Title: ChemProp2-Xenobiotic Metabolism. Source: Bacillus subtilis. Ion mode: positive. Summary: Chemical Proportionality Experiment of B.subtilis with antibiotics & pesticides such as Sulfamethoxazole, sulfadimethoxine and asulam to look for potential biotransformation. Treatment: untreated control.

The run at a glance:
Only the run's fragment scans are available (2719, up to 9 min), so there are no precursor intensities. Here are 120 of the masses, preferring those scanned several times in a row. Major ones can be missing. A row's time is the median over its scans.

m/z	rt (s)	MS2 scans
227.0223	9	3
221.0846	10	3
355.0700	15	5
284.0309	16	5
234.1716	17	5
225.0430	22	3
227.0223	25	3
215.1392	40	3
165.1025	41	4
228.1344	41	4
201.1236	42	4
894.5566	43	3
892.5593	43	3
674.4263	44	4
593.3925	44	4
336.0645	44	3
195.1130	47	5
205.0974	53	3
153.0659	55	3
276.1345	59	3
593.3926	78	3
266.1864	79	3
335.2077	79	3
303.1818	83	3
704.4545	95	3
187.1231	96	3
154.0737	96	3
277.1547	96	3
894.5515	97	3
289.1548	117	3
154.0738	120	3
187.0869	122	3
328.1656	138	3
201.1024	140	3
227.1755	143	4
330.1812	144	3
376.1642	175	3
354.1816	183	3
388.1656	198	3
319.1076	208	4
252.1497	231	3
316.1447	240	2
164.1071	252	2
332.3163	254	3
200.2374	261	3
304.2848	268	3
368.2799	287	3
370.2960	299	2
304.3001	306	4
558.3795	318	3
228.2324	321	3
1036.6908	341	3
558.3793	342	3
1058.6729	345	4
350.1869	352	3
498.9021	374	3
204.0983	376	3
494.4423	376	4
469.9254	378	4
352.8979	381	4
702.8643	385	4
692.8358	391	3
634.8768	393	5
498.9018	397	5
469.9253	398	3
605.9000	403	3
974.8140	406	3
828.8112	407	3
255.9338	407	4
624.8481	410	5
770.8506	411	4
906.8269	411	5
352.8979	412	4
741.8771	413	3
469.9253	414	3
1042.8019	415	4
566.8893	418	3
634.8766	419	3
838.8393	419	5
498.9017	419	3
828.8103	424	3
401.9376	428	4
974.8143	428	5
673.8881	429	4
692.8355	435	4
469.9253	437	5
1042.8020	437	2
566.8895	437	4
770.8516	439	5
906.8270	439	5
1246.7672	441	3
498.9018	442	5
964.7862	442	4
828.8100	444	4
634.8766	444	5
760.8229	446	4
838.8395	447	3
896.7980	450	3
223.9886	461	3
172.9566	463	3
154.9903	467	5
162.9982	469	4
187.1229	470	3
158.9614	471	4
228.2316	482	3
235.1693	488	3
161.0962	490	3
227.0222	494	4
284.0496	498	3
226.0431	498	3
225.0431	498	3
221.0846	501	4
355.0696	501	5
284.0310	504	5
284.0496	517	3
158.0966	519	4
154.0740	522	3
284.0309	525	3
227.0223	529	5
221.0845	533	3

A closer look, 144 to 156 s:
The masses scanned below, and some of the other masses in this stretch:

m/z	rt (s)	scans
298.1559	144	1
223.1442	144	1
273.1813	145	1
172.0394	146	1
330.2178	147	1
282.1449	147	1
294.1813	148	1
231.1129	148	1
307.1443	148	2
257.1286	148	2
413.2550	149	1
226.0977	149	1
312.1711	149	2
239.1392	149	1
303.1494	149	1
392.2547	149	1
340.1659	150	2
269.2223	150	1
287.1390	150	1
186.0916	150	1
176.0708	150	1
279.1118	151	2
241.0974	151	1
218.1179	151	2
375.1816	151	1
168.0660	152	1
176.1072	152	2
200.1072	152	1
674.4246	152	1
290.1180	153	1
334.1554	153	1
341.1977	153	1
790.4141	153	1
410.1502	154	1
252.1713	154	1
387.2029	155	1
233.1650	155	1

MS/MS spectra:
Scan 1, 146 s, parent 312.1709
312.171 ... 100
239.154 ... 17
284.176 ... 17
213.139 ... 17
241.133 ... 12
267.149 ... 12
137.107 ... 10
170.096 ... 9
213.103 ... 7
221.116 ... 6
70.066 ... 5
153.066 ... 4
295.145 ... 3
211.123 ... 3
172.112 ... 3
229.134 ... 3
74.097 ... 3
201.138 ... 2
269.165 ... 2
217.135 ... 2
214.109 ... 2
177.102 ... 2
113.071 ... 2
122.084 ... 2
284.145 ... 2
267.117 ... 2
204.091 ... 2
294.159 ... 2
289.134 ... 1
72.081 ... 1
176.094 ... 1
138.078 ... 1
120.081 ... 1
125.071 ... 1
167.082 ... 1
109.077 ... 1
Composition C18H22N3O2+; not identified further. Confidence 0.98.
Assigned peaks: 70.066 = C4H8N+; 72.081 = C4H10N+; 74.097 = C4H12N+; 109.077 = C6H9N2+; 113.071 = C5H9N2O+; 120.081 = C8H10N+; 122.084 = C7H10N2+•; 125.071 = C6H9N2O+; 137.107 = C8H13N2+; 153.066 = C7H9N2O2+; 167.082 = C8H11N2O2+; 170.096 = C12H12N+; 172.112 = C12H14N+; 177.102 = C10H13N2O+; 201.138 = C13H17N2+; 211.123 = C14H15N2+; 213.103 = C13H13N2O+; 213.139 = C14H17N2+; 217.135 = C13H17N2O+; 221.116 = C11H15N3O2+•; 229.134 = C14H17N2O+; 239.154 = C16H19N2+; 241.133 = C15H17N2O+; 269.165 = C17H21N2O+; 284.176 = C17H22N3O+; 295.145 = C18H19N2O2+; 312.171 = C18H22N3O2+ precursor

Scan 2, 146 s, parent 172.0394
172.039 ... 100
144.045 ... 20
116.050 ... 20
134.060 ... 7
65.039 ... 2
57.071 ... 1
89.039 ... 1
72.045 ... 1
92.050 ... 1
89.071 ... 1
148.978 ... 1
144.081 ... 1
Composition C10H6NO2+; not identified further. Confidence 0.99.
Assigned peaks: 89.039 = C7H5+; 116.050 = C8H6N+; 144.045 = C9H6NO+; 172.039 = C10H6NO2+ precursor

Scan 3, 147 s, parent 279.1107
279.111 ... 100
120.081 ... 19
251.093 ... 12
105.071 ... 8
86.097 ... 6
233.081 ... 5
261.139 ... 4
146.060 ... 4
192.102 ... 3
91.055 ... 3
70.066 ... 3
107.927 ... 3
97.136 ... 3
Composition C15H16N2NaO2+; not identified further. This ion alone may not settle the call. Confidence 0.97.
Assigned peaks: 70.066 = C4H8N+; 86.097 = C5H12N+; 91.055 = C7H7+; 105.071 = C8H9+; 120.081 = C8H10N+; 146.060 = C9H8NO+; 192.102 = C11H14NO2+; 233.081 = C14H12NNaO+•; 251.093 = C14H14NNaO2+•; 279.111 = C15H16N2NaO2+ precursor

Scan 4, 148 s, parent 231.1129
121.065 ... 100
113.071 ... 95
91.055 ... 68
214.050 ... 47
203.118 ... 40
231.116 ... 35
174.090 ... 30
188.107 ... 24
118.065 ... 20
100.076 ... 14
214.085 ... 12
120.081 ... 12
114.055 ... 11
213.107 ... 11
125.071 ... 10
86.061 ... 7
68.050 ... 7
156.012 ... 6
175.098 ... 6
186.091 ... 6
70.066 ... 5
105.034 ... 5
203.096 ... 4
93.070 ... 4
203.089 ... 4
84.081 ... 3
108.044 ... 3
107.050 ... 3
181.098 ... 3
Composition C13H15N2O2+; not identified further. Confidence 1.00.
Candidates for C13H16N2O3 [M+H-H2O]+, with the chance of each: 1-[(2R)-2-hydroxy-2-phenylacetyl]pyrrolidine-2-carboxamide, NC(=O)C1CCCN1C(=O)C(O)c1ccccc1, p=0.13; not listed, p=0.87
Assigned peaks: 68.050 = C4H6N+; 70.066 = C4H8N+; 86.061 = C4H8NO+; 91.055 = C7H7+; 93.070 = C7H9+; 100.076 = C5H10NO+; 105.034 = C7H5O+; 113.071 = C5H9N2O+; 114.055 = C5H8NO2+; 118.065 = C8H8N+; 120.081 = C8H10N+; 121.065 = C8H9O+; 125.071 = C6H9N2O+; 186.091 = C12H12NO+; 188.107 = C12H14NO+; 203.118 = C12H15N2O+

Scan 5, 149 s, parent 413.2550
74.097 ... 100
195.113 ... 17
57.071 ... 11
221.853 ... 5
Fragments with one fitting formula: 74.097 C4H12N+. Formula candidates: C23H33N4O3+, score 0.45. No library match.

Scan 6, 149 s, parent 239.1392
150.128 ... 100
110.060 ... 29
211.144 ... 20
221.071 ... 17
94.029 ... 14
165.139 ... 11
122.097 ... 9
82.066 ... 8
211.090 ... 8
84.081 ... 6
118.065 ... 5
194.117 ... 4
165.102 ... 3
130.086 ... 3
Best ion formula, uncertain: C12H19N2O3+. Confidence 0.59.
Assigned peaks: 82.066 = C5H8N+; 84.081 = C5H10N+; 94.029 = C5H4NO+; 110.060 = C6H8NO+; 118.065 = C8H8N+; 122.097 = C8H12N+; 150.128 = C10H16N+; 165.139 = C10H17N2+; 194.117 = C11H16NO2+; 211.144 = C11H19N2O2+

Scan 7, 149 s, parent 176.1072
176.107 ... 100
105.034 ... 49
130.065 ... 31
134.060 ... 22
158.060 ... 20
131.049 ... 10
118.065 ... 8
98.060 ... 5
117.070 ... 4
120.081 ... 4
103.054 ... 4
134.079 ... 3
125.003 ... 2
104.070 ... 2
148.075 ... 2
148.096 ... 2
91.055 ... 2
Composition C11H14NO+; not identified further. Confidence 0.97.
Assigned peaks: 98.060 = C5H8NO+; 103.054 = C8H7+; 105.034 = C7H5O+; 117.070 = C9H9+; 118.065 = C8H8N+; 120.081 = C8H10N+; 130.065 = C9H8N+; 131.049 = C9H7O+; 134.060 = C8H8NO+; 148.075 = C9H10NO+; 176.107 = C11H14NO+ precursor

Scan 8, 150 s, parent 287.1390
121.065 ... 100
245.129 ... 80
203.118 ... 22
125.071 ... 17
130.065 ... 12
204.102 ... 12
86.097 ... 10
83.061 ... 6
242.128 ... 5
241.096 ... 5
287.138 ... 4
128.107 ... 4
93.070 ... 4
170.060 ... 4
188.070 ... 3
Composition C16H19N2O3+; not identified further. Confidence 0.98.
Assigned peaks: 83.061 = C4H7N2+; 86.097 = C5H12N+; 121.065 = C8H9O+; 125.071 = C6H9N2O+; 130.065 = C9H8N+; 203.118 = C12H15N2O+; 204.102 = C12H14NO2+; 245.129 = C14H17N2O2+; 287.138 = C16H19N2O3+ precursor

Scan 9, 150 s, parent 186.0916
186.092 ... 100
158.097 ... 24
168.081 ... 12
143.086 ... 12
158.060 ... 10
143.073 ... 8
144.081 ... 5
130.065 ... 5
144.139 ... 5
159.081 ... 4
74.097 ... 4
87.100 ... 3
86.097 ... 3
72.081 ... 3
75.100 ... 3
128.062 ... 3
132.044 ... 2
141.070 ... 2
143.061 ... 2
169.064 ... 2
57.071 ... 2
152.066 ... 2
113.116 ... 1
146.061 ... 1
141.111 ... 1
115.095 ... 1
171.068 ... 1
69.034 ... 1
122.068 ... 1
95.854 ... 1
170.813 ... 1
Composition C12H12NO+; not identified further. Confidence 0.99.
Assigned peaks: 69.034 = C4H5O+; 128.062 = C10H8+•; 130.065 = C9H8N+; 132.044 = C8H6NO+; 141.070 = C11H9+; 143.073 = C10H9N+•; 143.086 = C11H11+; 144.081 = C10H10N+; 146.061 = C9H8NO+; 158.060 = C10H8NO+; 158.097 = C11H12N+; 159.081 = C11H11O+; 168.081 = C12H10N+; 169.064 = C12H9O+; 186.092 = C12H12NO+ precursor

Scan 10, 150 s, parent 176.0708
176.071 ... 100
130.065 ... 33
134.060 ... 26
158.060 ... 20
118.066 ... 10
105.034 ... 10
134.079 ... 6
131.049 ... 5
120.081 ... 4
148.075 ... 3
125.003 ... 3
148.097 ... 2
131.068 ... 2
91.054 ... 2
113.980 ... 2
C10H10NO2+; most likely C10H9NO2 as [M+H]+. No structure assigned. Confidence 0.86.
Assigned peaks: 91.054 = C7H7+; 105.034 = C7H5O+; 118.066 = C8H8N+; 120.081 = C8H10N+; 130.065 = C9H8N+; 131.049 = C9H7O+; 134.060 = C8H8NO+; 148.075 = C9H10NO+; 158.060 = C10H8NO+; 176.071 = C10H10NO2+ precursor

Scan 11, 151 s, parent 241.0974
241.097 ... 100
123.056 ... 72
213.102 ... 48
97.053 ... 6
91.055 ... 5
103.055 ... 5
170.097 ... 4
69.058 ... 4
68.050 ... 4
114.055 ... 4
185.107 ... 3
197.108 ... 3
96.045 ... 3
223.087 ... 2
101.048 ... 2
Composition C14H13N2O2+; not identified further. Confidence 0.98.
Assigned peaks: 68.050 = C4H6N+; 91.055 = C7H7+; 103.055 = C8H7+; 114.055 = C5H8NO2+; 123.056 = C6H7N2O+; 170.097 = C12H12N+; 213.102 = C13H13N2O+; 241.097 = C14H13N2O2+ precursor

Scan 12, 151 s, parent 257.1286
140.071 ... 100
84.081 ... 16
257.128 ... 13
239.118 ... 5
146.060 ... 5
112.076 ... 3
Composition C15H17N2O2+; not identified further. Confidence 1.00.
Assigned peaks: 84.081 = C5H10N+; 140.071 = C7H10NO2+; 146.060 = C9H8NO+; 239.118 = C15H15N2O+; 257.128 = C15H17N2O2+ precursor

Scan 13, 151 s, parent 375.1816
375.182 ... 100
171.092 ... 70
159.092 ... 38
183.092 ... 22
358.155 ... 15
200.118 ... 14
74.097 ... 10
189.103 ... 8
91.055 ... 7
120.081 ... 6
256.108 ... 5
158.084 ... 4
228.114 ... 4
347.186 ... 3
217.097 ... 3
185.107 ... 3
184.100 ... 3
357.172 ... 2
C22H23N4O2+; most likely C22H22N4O2 as [M+H]+. No structure assigned. Confidence 0.91.
Assigned peaks: 74.097 = C4H12N+; 91.055 = C7H7+; 120.081 = C8H10N+; 159.092 = C10H11N2+; 171.092 = C11H11N2+; 183.092 = C12H11N2+; 185.107 = C12H13N2+; 189.103 = C11H13N2O+; 200.118 = C12H14N3+; 217.097 = C12H13N2O2+; 228.114 = C13H14N3O+; 256.108 = C14H14N3O2+; 358.155 = C22H20N3O2+; 375.182 = C22H23N4O2+ precursor

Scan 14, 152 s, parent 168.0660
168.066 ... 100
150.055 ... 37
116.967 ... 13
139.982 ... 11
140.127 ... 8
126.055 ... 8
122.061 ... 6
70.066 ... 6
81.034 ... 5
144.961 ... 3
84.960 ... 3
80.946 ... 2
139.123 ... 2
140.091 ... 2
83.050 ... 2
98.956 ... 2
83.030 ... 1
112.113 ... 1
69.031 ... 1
C8H10NO3+; most likely C8H9NO3 as [M+H]+. No structure assigned. Confidence 0.94.
Candidates for C8H9NO3 [M+H]+, with the chance of each: Pyridoxal, Cc1ncc(CO)c(C=O)c1O, p=0.18; not listed, p=0.82
Assigned peaks: 70.066 = C4H8N+; 81.034 = C5H5O+; 83.050 = C5H7O+; 122.061 = C7H8NO+; 126.055 = C6H8NO2+; 150.055 = C8H8NO2+; 168.066 = C8H10NO3+ precursor

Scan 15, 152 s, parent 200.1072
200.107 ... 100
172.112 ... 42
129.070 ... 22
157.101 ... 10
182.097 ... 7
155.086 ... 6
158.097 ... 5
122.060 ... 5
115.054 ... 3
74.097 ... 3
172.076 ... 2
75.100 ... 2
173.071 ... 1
Composition C13H14NO+; not identified further. Confidence 1.00.
Assigned peaks: 115.054 = C9H7+; 122.060 = C7H8NO+; 129.070 = C10H9+; 155.086 = C12H11+; 157.101 = C12H13+; 158.097 = C11H12N+; 172.112 = C12H14N+; 182.097 = C13H12N+; 200.107 = C13H14NO+ precursor

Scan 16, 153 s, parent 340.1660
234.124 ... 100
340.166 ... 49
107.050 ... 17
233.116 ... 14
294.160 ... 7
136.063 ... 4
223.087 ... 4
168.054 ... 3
C19H22N3O3+; most likely C19H21N3O3 as [M+H]+. No structure assigned. Confidence 0.79.
Assigned peaks: 107.050 = C7H7O+; 233.116 = C12H15N3O2+•; 234.124 = C12H16N3O2+; 294.160 = C18H20N3O+; 340.166 = C19H22N3O3+ precursor

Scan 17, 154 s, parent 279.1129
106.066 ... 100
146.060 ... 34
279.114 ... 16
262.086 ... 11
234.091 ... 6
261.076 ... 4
C17H15N2O2+; most likely C17H14N2O2 as [M+H]+. No structure assigned. Confidence 0.82.
Assigned peaks: 106.066 = C7H8N+; 146.060 = C9H8NO+; 234.091 = C16H12NO+; 262.086 = C17H12NO2+; 279.114 = C17H15N2O2+ precursor

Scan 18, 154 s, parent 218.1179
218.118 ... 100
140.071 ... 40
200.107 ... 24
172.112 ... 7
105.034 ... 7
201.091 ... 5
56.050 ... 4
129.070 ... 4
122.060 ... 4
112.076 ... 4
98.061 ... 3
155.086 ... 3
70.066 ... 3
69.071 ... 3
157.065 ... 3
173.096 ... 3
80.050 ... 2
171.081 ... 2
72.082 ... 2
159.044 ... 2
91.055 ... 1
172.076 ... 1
C13H16NO2+; most likely C13H15NO2 as [M+H]+. No structure assigned. Confidence 0.99.
Candidates for C13H15NO2 [M+H]+, with the chance of each: 3-benzoylazepan-2-one, O=C1NCCCCC1C(=O)c1ccccc1, p=0.35; 3-phenacylpiperidin-2-one, O=C(CC1CCCNC1=O)c1ccccc1 (in silico), p=0.04; not listed, p=0.61
Assigned peaks: 56.050 = C3H6N+; 69.071 = C5H9+; 70.066 = C4H8N+; 72.082 = C4H10N+; 80.050 = C5H6N+; 98.061 = C5H8NO+; 105.034 = C7H5O+; 112.076 = C6H10NO+; 122.060 = C7H8NO+; 129.070 = C10H9+; 140.071 = C7H10NO2+; 155.086 = C12H11+; 157.065 = C11H9O+; 159.044 = C10H7O2+; 171.081 = C12H11O+; 172.112 = C12H14N+; 173.096 = C12H13O+; 200.107 = C13H14NO+; 201.091 = C13H13O2+; 218.118 = C13H16NO2+ precursor

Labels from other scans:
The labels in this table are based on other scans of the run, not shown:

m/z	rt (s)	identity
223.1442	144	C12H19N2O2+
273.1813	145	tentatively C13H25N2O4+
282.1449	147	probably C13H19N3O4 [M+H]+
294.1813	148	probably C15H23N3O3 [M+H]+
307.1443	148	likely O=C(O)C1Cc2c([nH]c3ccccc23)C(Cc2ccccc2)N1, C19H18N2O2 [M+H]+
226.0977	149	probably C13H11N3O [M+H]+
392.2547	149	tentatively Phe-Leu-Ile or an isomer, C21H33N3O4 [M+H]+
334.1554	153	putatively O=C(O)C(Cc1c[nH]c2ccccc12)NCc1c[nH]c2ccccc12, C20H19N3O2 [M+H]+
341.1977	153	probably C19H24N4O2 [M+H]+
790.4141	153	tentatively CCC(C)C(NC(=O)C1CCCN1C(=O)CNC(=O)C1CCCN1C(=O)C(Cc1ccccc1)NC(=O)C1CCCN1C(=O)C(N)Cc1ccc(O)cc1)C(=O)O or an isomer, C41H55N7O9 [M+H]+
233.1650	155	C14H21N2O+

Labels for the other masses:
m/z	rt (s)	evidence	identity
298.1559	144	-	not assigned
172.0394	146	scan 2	C10H6NO2+
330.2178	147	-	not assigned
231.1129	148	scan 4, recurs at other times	C13H15N2O2+ (perhaps background, or a peak's tail)
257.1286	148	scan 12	C15H17N2O2+
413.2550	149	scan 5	not assigned
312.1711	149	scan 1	C18H22N3O2+
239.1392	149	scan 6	tentatively C12H19N2O3+
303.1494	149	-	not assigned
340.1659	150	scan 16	probably C19H21N3O3 [M+H]+
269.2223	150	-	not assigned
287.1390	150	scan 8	C16H19N2O3+
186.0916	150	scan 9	C12H12NO+
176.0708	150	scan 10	probably C10H9NO2 [M+H]+
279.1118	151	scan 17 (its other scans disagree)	probably C17H14N2O2 [M+H]+
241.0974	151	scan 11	C14H13N2O2+
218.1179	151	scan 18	probably C13H15NO2 [M+H]+
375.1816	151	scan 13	probably C22H22N4O2 [M+H]+
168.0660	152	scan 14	probably C8H9NO3 [M+H]+
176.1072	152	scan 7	C11H14NO+
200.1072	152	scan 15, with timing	probably [M+H-H2O]+ of the molecule that gives 218.1179 (C13H15NO2)
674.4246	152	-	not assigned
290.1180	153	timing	probably [M+H-NH3]+ of the molecule that gives 307.1443 (likely O=C(O)C1Cc2c([nH]c3ccccc23)C(Cc2ccccc2)N1)
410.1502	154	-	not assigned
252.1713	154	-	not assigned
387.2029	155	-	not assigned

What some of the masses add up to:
- At 148 s, 2 masses probably come from one molecule, likely O=C(O)C1Cc2c([nH]c3ccccc23)C(Cc2ccccc2)N1 (C19H18N2O2): 307.1443 [M+H]+ and 290.1180 [M+H-NH3]+.
- At 151 s, 2 masses probably come from one molecule, C13H15NO2: 218.1179 [M+H]+ and 200.1072 [M+H-H2O]+.